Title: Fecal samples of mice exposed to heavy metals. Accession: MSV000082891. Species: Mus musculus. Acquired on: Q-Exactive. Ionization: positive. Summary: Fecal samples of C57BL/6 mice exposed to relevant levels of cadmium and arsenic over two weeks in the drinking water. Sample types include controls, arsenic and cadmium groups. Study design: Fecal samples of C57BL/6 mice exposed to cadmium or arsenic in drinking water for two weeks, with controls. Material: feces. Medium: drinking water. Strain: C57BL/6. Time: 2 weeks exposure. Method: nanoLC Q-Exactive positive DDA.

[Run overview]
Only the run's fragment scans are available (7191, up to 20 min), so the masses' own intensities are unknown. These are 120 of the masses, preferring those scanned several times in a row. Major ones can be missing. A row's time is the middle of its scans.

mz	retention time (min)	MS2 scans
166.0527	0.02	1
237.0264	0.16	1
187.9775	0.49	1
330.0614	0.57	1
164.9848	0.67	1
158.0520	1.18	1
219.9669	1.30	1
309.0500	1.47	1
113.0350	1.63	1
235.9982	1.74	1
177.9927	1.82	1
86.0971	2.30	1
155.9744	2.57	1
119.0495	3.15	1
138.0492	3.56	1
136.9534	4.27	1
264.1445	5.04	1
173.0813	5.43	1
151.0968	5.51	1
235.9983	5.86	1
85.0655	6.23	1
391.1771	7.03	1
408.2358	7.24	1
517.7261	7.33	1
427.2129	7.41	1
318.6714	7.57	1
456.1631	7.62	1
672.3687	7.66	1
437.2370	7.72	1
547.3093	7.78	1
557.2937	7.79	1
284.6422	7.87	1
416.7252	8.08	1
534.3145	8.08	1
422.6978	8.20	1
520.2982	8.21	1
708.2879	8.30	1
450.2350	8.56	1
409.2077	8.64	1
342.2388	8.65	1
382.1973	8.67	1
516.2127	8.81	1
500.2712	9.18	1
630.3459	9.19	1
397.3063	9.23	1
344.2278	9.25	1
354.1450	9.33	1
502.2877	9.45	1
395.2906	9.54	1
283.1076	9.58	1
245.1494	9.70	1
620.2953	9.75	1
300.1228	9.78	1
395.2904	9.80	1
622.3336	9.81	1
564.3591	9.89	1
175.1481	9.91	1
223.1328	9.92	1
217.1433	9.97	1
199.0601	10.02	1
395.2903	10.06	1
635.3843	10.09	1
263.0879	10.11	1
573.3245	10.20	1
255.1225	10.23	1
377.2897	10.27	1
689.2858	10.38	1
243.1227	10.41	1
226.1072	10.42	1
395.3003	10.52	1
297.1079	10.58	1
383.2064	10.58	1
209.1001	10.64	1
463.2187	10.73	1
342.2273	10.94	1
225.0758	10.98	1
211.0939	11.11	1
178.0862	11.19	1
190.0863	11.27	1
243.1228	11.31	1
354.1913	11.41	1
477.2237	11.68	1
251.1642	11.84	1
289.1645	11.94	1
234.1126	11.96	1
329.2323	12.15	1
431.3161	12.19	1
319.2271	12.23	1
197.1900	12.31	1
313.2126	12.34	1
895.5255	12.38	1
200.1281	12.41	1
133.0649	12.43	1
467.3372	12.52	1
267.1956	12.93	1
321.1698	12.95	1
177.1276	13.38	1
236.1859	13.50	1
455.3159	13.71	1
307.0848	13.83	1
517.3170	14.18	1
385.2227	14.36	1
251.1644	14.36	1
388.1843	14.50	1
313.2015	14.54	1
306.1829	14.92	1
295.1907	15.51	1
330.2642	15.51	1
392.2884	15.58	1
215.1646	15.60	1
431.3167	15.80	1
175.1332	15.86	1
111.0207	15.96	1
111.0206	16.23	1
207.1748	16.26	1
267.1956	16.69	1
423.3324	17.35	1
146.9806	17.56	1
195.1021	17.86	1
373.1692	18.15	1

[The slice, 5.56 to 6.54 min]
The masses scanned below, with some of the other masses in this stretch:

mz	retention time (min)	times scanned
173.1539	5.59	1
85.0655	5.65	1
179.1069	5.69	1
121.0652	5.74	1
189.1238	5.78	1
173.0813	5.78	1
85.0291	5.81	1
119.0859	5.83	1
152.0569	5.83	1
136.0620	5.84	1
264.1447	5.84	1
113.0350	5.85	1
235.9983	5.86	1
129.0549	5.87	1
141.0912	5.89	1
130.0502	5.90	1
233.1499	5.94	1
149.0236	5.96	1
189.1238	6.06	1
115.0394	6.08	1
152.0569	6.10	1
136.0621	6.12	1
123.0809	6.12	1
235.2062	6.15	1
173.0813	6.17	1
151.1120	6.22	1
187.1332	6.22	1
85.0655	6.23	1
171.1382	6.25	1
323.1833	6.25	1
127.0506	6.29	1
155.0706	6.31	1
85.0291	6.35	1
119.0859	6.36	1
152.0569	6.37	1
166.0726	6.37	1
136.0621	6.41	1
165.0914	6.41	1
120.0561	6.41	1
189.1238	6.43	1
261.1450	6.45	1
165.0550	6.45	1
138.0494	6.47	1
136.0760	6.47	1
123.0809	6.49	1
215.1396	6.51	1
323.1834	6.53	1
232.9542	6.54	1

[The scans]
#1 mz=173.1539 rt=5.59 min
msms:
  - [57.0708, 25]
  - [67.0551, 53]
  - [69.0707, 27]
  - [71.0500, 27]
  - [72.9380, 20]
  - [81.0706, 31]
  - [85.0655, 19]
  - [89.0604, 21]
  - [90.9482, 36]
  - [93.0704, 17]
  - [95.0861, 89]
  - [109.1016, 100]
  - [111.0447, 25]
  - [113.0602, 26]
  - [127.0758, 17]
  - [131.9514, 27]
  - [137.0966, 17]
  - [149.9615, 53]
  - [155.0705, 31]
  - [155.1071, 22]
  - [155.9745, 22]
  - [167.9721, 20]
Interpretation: C10H21O2+; most likely C10H20O2 as [M+H]+. No structure assigned. Confidence 0.92.
Annotated peaks:
m/z 57.0708 C4H9+
m/z 67.0551 C5H7+
m/z 69.0707 C5H9+
m/z 71.0500 C4H7O+
m/z 81.0706 C6H9+
m/z 85.0655 C5H9O+ (loss of C5H12O)
m/z 93.0704 C7H9+
m/z 95.0861 C7H11+
m/z 109.1016 C8H13+
Ranked candidates for C10H20O2 [M+H]+:
Terpin, CC1(O)CCC(C(C)(C)O)CC1 11%
not listed 89%

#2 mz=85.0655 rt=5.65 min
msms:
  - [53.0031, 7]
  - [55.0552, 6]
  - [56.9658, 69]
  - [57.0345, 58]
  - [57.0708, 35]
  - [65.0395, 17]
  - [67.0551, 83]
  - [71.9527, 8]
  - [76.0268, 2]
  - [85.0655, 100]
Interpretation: C5H9O+; most likely C5H8O as [M+H]+. No structure assigned. Confidence 0.98.
Annotated peaks:
m/z 55.0552 C4H7+ (loss of CH2O)
m/z 57.0345 C3H5O+ (loss of C2H4)
m/z 57.0708 C4H9+ (loss of CO)
m/z 67.0551 C5H7+ (loss of H2O)
m/z 85.0655 C5H9O+ (precursor)
Ranked candidates for C5H8O [M+H]+:
Cyclopentanone, O=C1CCCC1 42%
not listed 58%

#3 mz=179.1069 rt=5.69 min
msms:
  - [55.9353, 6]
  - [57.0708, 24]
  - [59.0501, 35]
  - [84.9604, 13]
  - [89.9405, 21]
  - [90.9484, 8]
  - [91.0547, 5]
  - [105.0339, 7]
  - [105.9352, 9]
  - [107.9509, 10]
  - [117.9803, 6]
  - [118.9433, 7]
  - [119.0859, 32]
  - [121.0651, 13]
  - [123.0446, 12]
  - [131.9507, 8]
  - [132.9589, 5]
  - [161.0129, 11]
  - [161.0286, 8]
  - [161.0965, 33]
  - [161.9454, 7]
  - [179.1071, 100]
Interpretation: C11H15O2+; most likely C11H14O2 as [M+H]+. No structure assigned. Confidence 0.94.
Annotated peaks:
m/z 57.0708 C4H9+
m/z 59.0501 C3H7O+
m/z 91.0547 C7H7+ (loss of C4H8O2)
m/z 105.0339 C7H5O+ (loss of C4H10O)
m/z 119.0859 C9H11+ (loss of C2H4O2)
m/z 121.0651 C8H9O+ (loss of C3H6O)
m/z 123.0446 C7H7O2+ (loss of C4H8)
m/z 161.0965 C11H13O+ (loss of H2O)
m/z 179.1071 C11H15O2+ (precursor)
Ranked candidates for C11H14O2 [M+H]+:
4-tert-Butylbenzoic acid, CC(C)(C)c1ccc(C(=O)O)cc1 10%
1-[4-(2-hydroxypropan-2-yl)phenyl]ethanone, CC(=O)c1ccc(C(C)(C)O)cc1 3%
2-tert-butylbenzoic acid, CC(C)(C)c1ccccc1C(=O)O 3%
not listed 84%

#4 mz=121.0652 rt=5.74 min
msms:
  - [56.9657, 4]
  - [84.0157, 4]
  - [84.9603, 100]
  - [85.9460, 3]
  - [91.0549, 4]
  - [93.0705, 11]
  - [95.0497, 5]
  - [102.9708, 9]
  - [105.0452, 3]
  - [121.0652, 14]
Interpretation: Composition C8H9O+; not identified further. Another ion of the same compound would help confirm this. Some main peaks are unassigned, so the spectrum may be mixed.

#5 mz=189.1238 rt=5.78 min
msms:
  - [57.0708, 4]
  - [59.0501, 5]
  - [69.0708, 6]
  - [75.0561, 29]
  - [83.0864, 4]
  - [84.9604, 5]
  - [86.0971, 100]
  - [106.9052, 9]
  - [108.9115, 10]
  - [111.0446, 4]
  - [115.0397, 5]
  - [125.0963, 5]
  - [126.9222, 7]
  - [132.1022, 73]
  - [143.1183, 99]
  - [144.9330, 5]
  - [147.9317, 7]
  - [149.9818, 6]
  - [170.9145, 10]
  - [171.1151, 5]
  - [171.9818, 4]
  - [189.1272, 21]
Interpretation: C8H17N2O3+; most likely C8H16N2O3 as [M+H]+. No structure assigned. Confidence 0.97. Class: Carboxylic acids and derivatives.
Annotated peaks:
m/z 59.0501 C3H7O+
m/z 69.0708 C5H9+
m/z 75.0561 C2H7N2O+
m/z 86.0971 C5H12N+
m/z 115.0397 C5H7O3+ (loss of C3H10N2)
m/z 132.1022 C6H14NO2+ (loss of C2H3NO)
m/z 143.1183 C7H15N2O+ (loss of CH2O2)

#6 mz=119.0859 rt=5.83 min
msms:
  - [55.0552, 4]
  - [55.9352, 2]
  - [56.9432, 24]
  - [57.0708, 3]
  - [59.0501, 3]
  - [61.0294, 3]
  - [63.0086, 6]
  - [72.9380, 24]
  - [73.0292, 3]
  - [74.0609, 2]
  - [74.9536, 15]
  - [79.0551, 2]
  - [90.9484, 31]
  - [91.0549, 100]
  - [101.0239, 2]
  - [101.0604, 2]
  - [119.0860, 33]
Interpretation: Composition C9H11+; not identified further. May be an in-source fragment. Confidence 0.98.
Annotated peaks:
m/z 91.0549 C7H7+ (loss of C2H4)
m/z 119.0860 C9H11+ (precursor)

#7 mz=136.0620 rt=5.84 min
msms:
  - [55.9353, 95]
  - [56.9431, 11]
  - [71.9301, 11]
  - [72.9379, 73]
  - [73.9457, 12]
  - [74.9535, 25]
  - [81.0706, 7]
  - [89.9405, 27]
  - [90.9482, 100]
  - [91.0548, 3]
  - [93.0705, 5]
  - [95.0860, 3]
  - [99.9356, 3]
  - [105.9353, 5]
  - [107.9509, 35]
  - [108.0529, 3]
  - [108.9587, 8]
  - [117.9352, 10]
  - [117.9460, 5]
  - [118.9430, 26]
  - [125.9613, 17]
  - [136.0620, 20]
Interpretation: Best ion formula, uncertain: C5H6N5+. Some main peaks are unassigned, so the spectrum may be mixed.

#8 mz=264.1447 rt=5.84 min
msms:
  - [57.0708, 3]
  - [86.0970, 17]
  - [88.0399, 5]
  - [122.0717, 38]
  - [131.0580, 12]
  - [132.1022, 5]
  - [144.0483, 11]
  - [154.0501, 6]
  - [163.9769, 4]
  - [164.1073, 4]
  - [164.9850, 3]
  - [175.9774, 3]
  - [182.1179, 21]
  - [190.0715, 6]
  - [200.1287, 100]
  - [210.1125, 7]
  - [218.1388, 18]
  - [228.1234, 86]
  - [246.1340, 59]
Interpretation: C11H22NO6+; most likely C11H21NO6 as [M+H]+. No structure assigned. Confidence 0.97.
Annotated peaks:
m/z 86.0970 C5H12N+
m/z 88.0399 C3H6NO2+
m/z 132.1022 C6H14NO2+
m/z 164.1073 C10H14NO+
m/z 182.1179 C10H16NO2+
m/z 190.0715 C7H12NO5+ (loss of C4H10O)
m/z 200.1287 C10H18NO3+ (loss of CH2O2 + H2O)
m/z 210.1125 C11H16NO3+ (loss of 3 H2O)
m/z 218.1388 C10H20NO4+ (loss of CH2O2)
m/z 228.1234 C11H18NO4+ (loss of 2 H2O)
m/z 246.1340 C11H20NO5+ (loss of H2O)
Ranked candidates for C11H21NO6 [M+H]+:
CC(C)CC(NCC(=O)C(O)C(O)CO)C(=O)O 11%
CC(C)CC(NCC1(O)OCC(O)C1O)C(=O)O (in silico) 6%
not listed 83%

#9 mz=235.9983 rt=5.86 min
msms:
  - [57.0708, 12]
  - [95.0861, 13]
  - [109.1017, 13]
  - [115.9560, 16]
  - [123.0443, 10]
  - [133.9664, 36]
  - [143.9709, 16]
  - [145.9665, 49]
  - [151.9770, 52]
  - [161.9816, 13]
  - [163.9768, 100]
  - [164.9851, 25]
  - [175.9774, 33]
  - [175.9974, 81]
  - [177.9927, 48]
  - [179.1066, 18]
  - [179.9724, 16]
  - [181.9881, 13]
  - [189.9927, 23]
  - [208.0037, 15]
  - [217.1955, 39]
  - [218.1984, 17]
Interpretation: Likely inorganic or metal-containing ion. Confidence 0.80.

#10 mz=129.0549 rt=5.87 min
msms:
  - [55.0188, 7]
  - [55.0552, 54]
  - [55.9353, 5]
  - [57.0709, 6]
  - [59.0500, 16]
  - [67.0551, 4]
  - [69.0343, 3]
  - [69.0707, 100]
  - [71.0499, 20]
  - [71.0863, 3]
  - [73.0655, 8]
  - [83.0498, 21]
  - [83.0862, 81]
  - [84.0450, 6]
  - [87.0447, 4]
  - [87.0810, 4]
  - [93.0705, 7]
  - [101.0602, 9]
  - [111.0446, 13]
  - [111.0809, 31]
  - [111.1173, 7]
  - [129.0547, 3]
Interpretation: Composition C6H9O3+; not identified further. May be an in-source fragment. Confidence 0.99.
Annotated peaks:
m/z 55.0188 C3H3O+ (loss of C3H6O2)
m/z 55.0552 C4H7+ (loss of C2H2O3)
m/z 57.0709 C4H9+ (loss of C2O3)
m/z 59.0500 C3H7O+ (loss of C3H2O2)
m/z 67.0551 C5H7+ (loss of CH2O3)
m/z 71.0499 C4H7O+ (loss of C2H2O2)
m/z 73.0655 C4H9O+ (loss of C2O2)
m/z 83.0498 C5H7O+ (loss of CH2O2)
m/z 87.0447 C4H7O2+ (loss of C2H2O)
m/z 101.0602 C5H9O2+ (loss of CO)
m/z 111.0446 C6H7O2+ (loss of H2O)
m/z 129.0547 C6H9O3+ (precursor)

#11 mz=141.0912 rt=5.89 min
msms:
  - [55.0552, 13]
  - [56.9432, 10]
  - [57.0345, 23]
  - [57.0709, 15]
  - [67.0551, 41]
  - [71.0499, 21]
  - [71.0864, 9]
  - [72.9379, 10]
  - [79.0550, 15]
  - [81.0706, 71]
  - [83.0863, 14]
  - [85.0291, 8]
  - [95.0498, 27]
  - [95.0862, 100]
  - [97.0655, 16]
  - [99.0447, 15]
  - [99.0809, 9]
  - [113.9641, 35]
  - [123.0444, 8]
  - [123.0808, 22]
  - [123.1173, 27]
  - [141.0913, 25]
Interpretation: C8H13O2+; most likely C8H12O2 as [M+H]+. No structure assigned. Confidence 0.87.
Annotated peaks:
m/z 55.0552 C4H7+ (loss of C4H6O2)
m/z 57.0345 C3H5O+ (loss of C5H8O)
m/z 57.0709 C4H9+ (loss of C4H4O2)
m/z 67.0551 C5H7+ (loss of C3H6O2)
m/z 71.0499 C4H7O+ (loss of C4H6O)
m/z 71.0864 C5H11+ (loss of C3H2O2)
m/z 79.0550 C6H7+ (loss of C2H6O2)
m/z 81.0706 C6H9+ (loss of C2H4O2)
m/z 83.0863 C6H11+ (loss of C2H2O2)
m/z 85.0291 C4H5O2+ (loss of C4H8)
m/z 95.0498 C6H7O+ (loss of C2H6O)
m/z 95.0862 C7H11+ (loss of CH2O2)
m/z 97.0655 C6H9O+ (loss of C2H4O)
m/z 99.0447 C5H7O2+ (loss of C3H6)
m/z 99.0809 C6H11O+ (loss of C2H2O)
m/z 123.0808 C8H11O+ (loss of H2O)
m/z 141.0913 C8H13O2+ (precursor)

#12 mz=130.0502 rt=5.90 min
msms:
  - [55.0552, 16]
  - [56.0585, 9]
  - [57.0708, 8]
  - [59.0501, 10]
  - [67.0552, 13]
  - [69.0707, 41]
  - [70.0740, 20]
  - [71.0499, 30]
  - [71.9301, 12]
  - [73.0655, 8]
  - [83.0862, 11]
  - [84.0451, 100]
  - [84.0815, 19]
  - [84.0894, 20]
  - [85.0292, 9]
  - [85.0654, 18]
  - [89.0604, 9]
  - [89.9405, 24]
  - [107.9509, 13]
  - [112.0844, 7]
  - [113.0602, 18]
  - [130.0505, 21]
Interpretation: Composition C5H8NO3+; not identified further.

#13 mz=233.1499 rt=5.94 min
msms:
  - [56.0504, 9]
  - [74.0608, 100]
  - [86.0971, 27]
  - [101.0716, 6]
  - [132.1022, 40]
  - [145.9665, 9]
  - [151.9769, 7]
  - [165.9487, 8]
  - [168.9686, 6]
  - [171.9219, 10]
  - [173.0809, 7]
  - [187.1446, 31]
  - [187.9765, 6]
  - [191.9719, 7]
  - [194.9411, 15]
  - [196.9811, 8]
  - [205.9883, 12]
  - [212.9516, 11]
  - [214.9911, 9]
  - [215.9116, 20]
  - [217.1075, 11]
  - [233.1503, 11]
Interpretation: C10H21N2O4+; most likely C10H20N2O4 as [M+H]+. No structure assigned. Confidence 0.82. Class: Carboxylic acids and derivatives.
Annotated peaks:
m/z 56.0504 C3H6N+
m/z 74.0608 C3H8NO+
m/z 86.0971 C5H12N+
m/z 101.0716 C4H9N2O+
m/z 132.1022 C6H14NO2+
m/z 173.0809 C8H13O4+ (loss of C2H8N2)
m/z 187.1446 C9H19N2O2+ (loss of CH2O2)
m/z 233.1503 C10H21N2O4+ (precursor)
Ranked candidates for C10H20N2O4 [M+H]+:
Threonylleucine, CC(C)CC(NC(=O)C(N)C(C)O)C(=O)O 9%
2-[(3-amino-2-hydroxybutanoyl)amino]-4-methylpentanoic acid, CC(C)CC(NC(=O)C(O)C(C)N)C(=O)O 6%
not listed 85%

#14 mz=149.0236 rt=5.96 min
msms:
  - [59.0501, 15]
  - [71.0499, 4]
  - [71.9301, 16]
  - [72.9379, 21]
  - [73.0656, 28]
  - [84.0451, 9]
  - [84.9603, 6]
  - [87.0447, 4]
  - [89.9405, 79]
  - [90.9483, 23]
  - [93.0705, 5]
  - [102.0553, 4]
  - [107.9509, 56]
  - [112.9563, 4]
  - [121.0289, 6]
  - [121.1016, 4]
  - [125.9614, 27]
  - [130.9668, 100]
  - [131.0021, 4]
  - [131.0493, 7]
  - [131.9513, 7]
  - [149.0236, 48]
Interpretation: Likely inorganic or metal-containing ion. A better scan would help confirm this. Confidence 0.78.

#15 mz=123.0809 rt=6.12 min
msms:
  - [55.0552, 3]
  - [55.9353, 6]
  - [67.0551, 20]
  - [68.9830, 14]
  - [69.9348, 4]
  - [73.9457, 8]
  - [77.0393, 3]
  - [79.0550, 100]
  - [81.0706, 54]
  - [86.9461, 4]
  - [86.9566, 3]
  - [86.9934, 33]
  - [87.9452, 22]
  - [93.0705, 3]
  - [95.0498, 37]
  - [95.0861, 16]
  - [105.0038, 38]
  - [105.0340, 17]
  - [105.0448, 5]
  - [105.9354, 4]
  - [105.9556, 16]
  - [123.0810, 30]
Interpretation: C8H11O+; most likely C8H10O as [M+H]+. No structure assigned. Confidence 0.98.
Annotated peaks:
m/z 67.0551 C5H7+ (loss of C3H4O)
m/z 79.0550 C6H7+ (loss of C2H4O)
m/z 81.0706 C6H9+ (loss of C2H2O)
m/z 95.0498 C6H7O+ (loss of C2H4)
m/z 95.0861 C7H11+ (loss of CO)
m/z 123.0810 C8H11O+ (precursor)
Ranked candidates for C8H10O [M+H]+:
1-Phenylethanol, CC(O)c1ccccc1 6%
4-Ethylphenol, CCc1ccc(O)cc1 4%
not listed 90%

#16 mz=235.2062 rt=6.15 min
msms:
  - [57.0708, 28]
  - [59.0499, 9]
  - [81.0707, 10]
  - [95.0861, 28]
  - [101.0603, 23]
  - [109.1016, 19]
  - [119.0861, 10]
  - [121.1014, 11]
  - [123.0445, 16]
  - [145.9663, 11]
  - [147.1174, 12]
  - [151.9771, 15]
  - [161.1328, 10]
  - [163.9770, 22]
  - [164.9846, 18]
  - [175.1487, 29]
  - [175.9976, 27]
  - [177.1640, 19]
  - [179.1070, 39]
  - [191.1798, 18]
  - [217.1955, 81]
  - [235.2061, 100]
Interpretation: Composition C16H27O+; not identified further. Confidence 0.99.
Annotated peaks:
m/z 57.0708 C4H9+
m/z 59.0499 C3H7O+
m/z 81.0707 C6H9+
m/z 95.0861 C7H11+
m/z 109.1016 C8H13+
m/z 119.0861 C9H11+
m/z 121.1014 C9H13+
m/z 147.1174 C11H15+ (loss of C5H12O)
m/z 161.1328 C12H17+ (loss of C4H10O)
m/z 175.1487 C13H19+ (loss of C3H8O)
m/z 177.1640 C13H21+ (loss of C3H6O)
m/z 191.1798 C14H23+ (loss of C2H4O)
m/z 217.1955 C16H25+ (loss of H2O)
m/z 235.2061 C16H27O+ (precursor)

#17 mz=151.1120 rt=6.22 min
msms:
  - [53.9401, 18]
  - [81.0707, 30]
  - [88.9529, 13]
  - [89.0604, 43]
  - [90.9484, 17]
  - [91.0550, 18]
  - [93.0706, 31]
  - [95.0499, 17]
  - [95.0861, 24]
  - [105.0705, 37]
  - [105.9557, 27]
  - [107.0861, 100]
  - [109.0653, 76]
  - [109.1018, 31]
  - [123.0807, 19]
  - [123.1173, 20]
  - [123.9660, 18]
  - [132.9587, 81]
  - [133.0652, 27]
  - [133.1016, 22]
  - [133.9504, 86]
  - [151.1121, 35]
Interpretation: Composition C10H15O+; not identified further. Confidence 0.98.
Annotated peaks:
m/z 81.0707 C6H9+ (loss of C4H6O)
m/z 91.0550 C7H7+ (loss of C3H8O)
m/z 93.0706 C7H9+ (loss of C3H6O)
m/z 95.0499 C6H7O+ (loss of C4H8)
m/z 95.0861 C7H11+ (loss of C3H4O)
m/z 105.0705 C8H9+ (loss of C2H6O)
m/z 107.0861 C8H11+ (loss of C2H4O)
m/z 109.0653 C7H9O+ (loss of C3H6)
m/z 109.1018 C8H13+ (loss of C2H2O)
m/z 123.0807 C8H11O+ (loss of C2H4)
m/z 123.1173 C9H15+ (loss of CO)
m/z 133.1016 C10H13+ (loss of H2O)
m/z 151.1121 C10H15O+ (precursor)

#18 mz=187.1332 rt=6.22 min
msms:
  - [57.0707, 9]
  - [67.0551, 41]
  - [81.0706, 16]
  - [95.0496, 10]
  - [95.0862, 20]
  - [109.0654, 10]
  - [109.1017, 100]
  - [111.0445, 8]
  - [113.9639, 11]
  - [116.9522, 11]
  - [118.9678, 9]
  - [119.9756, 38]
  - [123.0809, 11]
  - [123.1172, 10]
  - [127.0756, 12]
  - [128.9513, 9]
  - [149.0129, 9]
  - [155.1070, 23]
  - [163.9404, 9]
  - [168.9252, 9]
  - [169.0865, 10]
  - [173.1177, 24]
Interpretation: C10H19O3+; most likely C10H18O3 as [M+H]+. No structure assigned. Confidence 0.97.
Annotated peaks:
m/z 57.0707 C4H9+
m/z 67.0551 C5H7+
m/z 81.0706 C6H9+
m/z 95.0496 C6H7O+
m/z 95.0862 C7H11+ (loss of C3H8O3)
m/z 109.0654 C7H9O+
m/z 109.1017 C8H13+ (loss of C2H6O3)
m/z 123.0809 C8H11O+
m/z 123.1172 C9H15+ (loss of CH2O2 + H2O)
m/z 127.0756 C7H11O2+ (loss of C3H8O)
m/z 155.1070 C9H15O2+ (loss of CH4O)
m/z 173.1177 C9H17O3+ (loss of CH2)

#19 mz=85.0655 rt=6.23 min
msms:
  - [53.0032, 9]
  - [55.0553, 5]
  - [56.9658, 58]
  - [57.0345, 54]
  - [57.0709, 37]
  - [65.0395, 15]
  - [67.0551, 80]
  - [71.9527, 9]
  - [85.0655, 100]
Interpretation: C5H9O+; most likely C5H8O as [M+H]+. No structure assigned. Confidence 0.98.
Annotated peaks:
m/z 55.0553 C4H7+ (loss of CH2O)
m/z 57.0345 C3H5O+ (loss of C2H4)
m/z 57.0709 C4H9+ (loss of CO)
m/z 67.0551 C5H7+ (loss of H2O)
m/z 85.0655 C5H9O+ (precursor)
Ranked candidates for C5H8O [M+H]+:
Cyclopentanone, O=C1CCCC1 42%
not listed 58%

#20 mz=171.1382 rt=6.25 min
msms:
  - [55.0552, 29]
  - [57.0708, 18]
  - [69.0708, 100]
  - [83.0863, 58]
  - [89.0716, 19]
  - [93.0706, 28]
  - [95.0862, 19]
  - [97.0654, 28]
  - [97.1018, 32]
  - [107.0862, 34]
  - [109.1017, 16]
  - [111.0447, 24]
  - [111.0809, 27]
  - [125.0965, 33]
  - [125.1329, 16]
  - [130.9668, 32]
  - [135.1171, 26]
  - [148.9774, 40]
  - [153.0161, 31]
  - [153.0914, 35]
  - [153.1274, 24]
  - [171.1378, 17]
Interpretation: C10H19O2+; most likely C10H18O2 as [M+H]+. No structure assigned. Confidence 0.99.
Annotated peaks:
m/z 55.0552 C4H7+
m/z 57.0708 C4H9+
m/z 69.0708 C5H9+
m/z 83.0863 C6H11+ (loss of C4H8O2)
m/z 93.0706 C7H9+
m/z 95.0862 C7H11+ (loss of C3H8O2)
m/z 97.0654 C6H9O+ (loss of C4H10O)
m/z 97.1018 C7H13+ (loss of C3H6O2)
m/z 107.0862 C8H11+
m/z 109.1017 C8H13+ (loss of C2H6O2)
m/z 111.0809 C7H11O+ (loss of C3H8O)
m/z 125.0965 C8H13O+ (loss of C2H6O)
m/z 125.1329 C9H17+ (loss of CH2O2)
m/z 135.1171 C10H15+ (loss of 2 H2O)
m/z 153.1274 C10H17O+ (loss of H2O)
m/z 171.1378 C10H19O2+ (precursor)

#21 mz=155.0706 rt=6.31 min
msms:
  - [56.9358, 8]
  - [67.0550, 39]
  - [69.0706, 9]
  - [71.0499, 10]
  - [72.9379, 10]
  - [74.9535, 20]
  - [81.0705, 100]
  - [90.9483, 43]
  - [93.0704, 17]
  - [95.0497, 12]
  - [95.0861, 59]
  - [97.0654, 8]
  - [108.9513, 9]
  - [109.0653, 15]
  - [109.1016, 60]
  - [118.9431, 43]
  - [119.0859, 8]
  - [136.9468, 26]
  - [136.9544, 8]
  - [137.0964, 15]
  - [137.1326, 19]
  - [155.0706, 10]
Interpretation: Composition C8H11O3+; not identified further. Confidence 1.00.
Annotated peaks:
m/z 67.0550 C5H7+ (loss of C3H4O3)
m/z 69.0706 C5H9+ (loss of C3H2O3)
m/z 71.0499 C4H7O+ (loss of C4H4O2)
m/z 81.0705 C6H9+ (loss of C2H2O3)
m/z 93.0704 C7H9+ (loss of CH2O3)
m/z 95.0497 C6H7O+ (loss of C2H4O2)
m/z 97.0654 C6H9O+ (loss of C2H2O2)
m/z 109.0653 C7H9O+ (loss of CH2O2)
m/z 155.0706 C8H11O3+ (precursor)

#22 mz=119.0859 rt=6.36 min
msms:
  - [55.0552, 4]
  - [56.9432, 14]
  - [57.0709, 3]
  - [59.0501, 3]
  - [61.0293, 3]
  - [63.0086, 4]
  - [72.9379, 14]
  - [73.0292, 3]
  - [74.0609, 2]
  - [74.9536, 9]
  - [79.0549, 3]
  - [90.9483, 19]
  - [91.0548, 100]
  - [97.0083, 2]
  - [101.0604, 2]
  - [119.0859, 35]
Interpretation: Composition C9H11+; not identified further. May be an in-source fragment. Confidence 0.97.
Annotated peaks:
m/z 55.0552 C4H7+ (loss of C5H4)
m/z 91.0548 C7H7+ (loss of C2H4)
m/z 119.0859 C9H11+ (precursor)

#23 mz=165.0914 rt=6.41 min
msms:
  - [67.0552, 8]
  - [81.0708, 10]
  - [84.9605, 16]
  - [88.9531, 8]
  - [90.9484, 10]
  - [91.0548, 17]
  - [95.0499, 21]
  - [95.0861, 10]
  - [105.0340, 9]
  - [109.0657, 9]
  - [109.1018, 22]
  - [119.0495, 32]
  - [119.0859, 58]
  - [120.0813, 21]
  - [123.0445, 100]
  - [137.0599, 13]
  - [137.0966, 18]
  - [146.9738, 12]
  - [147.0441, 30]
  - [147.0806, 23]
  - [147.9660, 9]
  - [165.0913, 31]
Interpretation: Precursor ion composition C10H13O2+; no structure assigned.
Annotated peaks:
m/z 67.0552 C5H7+ (loss of C5H6O2)
m/z 81.0708 C6H9+ (loss of C4H4O2)
m/z 91.0548 C7H7+ (loss of C3H6O2)
m/z 95.0499 C6H7O+ (loss of C4H6O)
m/z 95.0861 C7H11+ (loss of C3H2O2)
m/z 105.0340 C7H5O+ (loss of C3H8O)
m/z 109.0657 C7H9O+ (loss of C3H4O)
m/z 109.1018 C8H13+ (loss of C2O2)
m/z 119.0495 C8H7O+ (loss of C2H6O)
m/z 119.0859 C9H11+ (loss of CH2O2)
m/z 123.0445 C7H7O2+ (loss of C3H6)
m/z 137.0599 C8H9O2+ (loss of C2H4)
m/z 137.0966 C9H13O+ (loss of CO)
m/z 147.0806 C10H11O+ (loss of H2O)
m/z 165.0913 C10H13O2+ (precursor)

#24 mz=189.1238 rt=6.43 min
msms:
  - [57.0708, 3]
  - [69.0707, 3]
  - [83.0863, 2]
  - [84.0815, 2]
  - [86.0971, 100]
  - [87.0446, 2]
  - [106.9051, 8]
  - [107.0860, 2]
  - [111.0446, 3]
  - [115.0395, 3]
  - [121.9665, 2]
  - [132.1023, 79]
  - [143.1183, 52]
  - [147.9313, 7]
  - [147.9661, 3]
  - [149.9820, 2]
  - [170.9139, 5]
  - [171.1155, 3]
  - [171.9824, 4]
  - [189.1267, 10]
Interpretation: C8H17N2O3+; most likely C8H16N2O3 as [M+H]+. No structure assigned. Confidence 0.98. Class: Carboxylic acids and derivatives.
Annotated peaks:
m/z 86.0971 C5H12N+
m/z 132.1023 C6H14NO2+ (loss of C2H3NO)
m/z 143.1183 C7H15N2O+ (loss of CH2O2)

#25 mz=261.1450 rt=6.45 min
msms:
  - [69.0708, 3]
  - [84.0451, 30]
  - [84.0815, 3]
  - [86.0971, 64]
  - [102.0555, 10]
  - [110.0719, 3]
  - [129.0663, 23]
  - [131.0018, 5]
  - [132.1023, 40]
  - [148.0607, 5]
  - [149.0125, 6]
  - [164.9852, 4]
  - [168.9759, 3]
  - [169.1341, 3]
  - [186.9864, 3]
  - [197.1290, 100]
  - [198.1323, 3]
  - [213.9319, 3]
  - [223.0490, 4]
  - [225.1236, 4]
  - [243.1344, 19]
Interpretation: C11H21N2O5+; most likely C11H20N2O5 as [M+H]+. No structure assigned. Confidence 0.96. Class: Carboxylic acids and derivatives.
Annotated peaks:
m/z 84.0451 C4H6NO+
m/z 86.0971 C5H12N+
m/z 102.0555 C4H8NO2+
m/z 129.0663 C5H9N2O2+
m/z 132.1023 C6H14NO2+
m/z 148.0607 C5H10NO4+
m/z 197.1290 C10H17N2O2+ (loss of CH2O2 + H2O)
m/z 243.1344 C11H19N2O4+ (loss of H2O)
Ranked candidates for C11H20N2O5 [M+H]+:
Glu-Leu, CC(C)CC(NC(=O)C(N)CCC(=O)O)C(=O)O 50%
glutamylisoleucine, CCC(C)C(NC(=O)C(N)CCC(=O)O)C(=O)O 4%
not listed 46%

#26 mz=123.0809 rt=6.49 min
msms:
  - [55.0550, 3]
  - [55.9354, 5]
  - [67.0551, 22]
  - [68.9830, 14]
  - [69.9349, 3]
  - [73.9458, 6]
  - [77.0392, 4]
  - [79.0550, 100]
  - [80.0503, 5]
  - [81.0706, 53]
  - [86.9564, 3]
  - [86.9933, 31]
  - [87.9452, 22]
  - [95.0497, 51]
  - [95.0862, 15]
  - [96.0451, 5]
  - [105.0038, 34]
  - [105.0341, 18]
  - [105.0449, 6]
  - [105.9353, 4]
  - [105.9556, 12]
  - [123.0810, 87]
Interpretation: C8H11O+; most likely C8H10O as [M+H]+. No structure assigned. Confidence 0.98.
Annotated peaks:
m/z 67.0551 C5H7+ (loss of C3H4O)
m/z 79.0550 C6H7+ (loss of C2H4O)
m/z 81.0706 C6H9+ (loss of C2H2O)
m/z 95.0497 C6H7O+ (loss of C2H4)
m/z 95.0862 C7H11+ (loss of CO)
m/z 123.0810 C8H11O+ (precursor)

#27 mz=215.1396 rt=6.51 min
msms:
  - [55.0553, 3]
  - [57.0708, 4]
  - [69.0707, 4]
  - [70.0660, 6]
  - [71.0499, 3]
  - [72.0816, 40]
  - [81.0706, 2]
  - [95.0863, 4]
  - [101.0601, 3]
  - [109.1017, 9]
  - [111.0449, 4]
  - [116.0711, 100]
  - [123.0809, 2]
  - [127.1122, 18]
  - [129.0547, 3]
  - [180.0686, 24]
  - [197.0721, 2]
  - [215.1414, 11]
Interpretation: [M+H]+ of C10H18N2O3; probably Valylproline, CC(C)C(N)C(=O)N1CCCC1C(=O)O or a near isomer. Confidence 0.73. Class: Carboxylic acids and derivatives.
Annotated peaks:
m/z 70.0660 C4H8N+
m/z 72.0816 C4H10N+
m/z 109.1017 C8H13+
m/z 111.0449 C6H7O2+
m/z 116.0711 C5H10NO2+ (loss of C5H9NO)
m/z 127.1122 C8H15O+ (loss of C2H4N2O2)
m/z 215.1414 C10H19N2O3+ (precursor)

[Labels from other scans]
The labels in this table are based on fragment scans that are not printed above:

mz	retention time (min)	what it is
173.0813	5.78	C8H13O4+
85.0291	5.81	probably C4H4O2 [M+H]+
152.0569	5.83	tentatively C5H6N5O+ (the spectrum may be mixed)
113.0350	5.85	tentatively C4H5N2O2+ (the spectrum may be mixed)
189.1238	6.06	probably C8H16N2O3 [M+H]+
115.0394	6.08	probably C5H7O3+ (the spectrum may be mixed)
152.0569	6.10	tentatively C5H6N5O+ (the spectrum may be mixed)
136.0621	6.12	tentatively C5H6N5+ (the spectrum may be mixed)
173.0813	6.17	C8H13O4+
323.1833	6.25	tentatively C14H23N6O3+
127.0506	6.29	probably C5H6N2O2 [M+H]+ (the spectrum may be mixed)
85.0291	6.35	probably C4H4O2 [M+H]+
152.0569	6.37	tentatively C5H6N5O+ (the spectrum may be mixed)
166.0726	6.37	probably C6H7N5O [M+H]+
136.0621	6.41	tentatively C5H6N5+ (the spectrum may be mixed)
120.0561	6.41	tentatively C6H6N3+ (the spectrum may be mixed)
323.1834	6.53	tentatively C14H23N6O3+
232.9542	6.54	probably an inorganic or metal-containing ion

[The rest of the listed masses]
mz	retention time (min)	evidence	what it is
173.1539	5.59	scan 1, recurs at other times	probably C10H20O2 [M+H]+ (perhaps background, or a peak's tail)
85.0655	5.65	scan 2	probably C5H8O [M+H]+
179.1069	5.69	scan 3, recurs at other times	probably C11H14O2 [M+H]+ (perhaps background, or a peak's tail)
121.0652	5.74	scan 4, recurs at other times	probably C8H9O+ (the spectrum may be mixed) (perhaps background, or a peak's tail)
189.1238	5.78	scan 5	probably C8H16N2O3 [M+H]+
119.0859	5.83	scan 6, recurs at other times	probably C9H11+ (perhaps background, or a peak's tail)
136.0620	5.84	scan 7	tentatively C5H6N5+ (the spectrum may be mixed)
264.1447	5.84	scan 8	probably C11H21NO6 [M+H]+
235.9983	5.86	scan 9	probably an inorganic or metal-containing ion
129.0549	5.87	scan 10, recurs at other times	C6H9O3+ (perhaps background, or a peak's tail)
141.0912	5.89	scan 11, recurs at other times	probably C8H12O2 [M+H]+ (perhaps background, or a peak's tail)
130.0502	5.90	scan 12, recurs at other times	probably C5H8NO3+ (perhaps background, or a peak's tail)
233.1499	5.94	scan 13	probably C10H20N2O4 [M+H]+
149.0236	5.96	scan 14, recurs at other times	probably an inorganic or metal-containing ion (perhaps background, or a peak's tail)
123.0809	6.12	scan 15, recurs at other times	probably C8H10O [M+H]+ (perhaps background, or a peak's tail)
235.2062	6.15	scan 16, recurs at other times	C16H27O+ (perhaps background, or a peak's tail)
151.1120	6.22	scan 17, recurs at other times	C10H15O+ (perhaps background, or a peak's tail)
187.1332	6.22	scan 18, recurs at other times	probably C10H18O3 [M+H]+ (perhaps background, or a peak's tail)
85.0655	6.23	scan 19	probably C5H8O [M+H]+
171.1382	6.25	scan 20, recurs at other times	probably C10H18O2 [M+H]+ (perhaps background, or a peak's tail)
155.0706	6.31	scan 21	C8H11O3+
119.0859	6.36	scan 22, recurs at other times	probably C9H11+ (perhaps background, or a peak's tail)
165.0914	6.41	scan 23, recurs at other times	C10H13O2+ (perhaps background, or a peak's tail)
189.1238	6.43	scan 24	probably C8H16N2O3 [M+H]+
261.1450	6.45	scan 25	probably C11H20N2O5 [M+H]+
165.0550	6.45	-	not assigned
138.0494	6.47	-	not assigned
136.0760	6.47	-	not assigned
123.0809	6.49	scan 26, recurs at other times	probably C8H10O [M+H]+ (perhaps background, or a peak's tail)
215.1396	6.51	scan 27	likely Valylproline or an isomer, C10H18N2O3 [M+H]+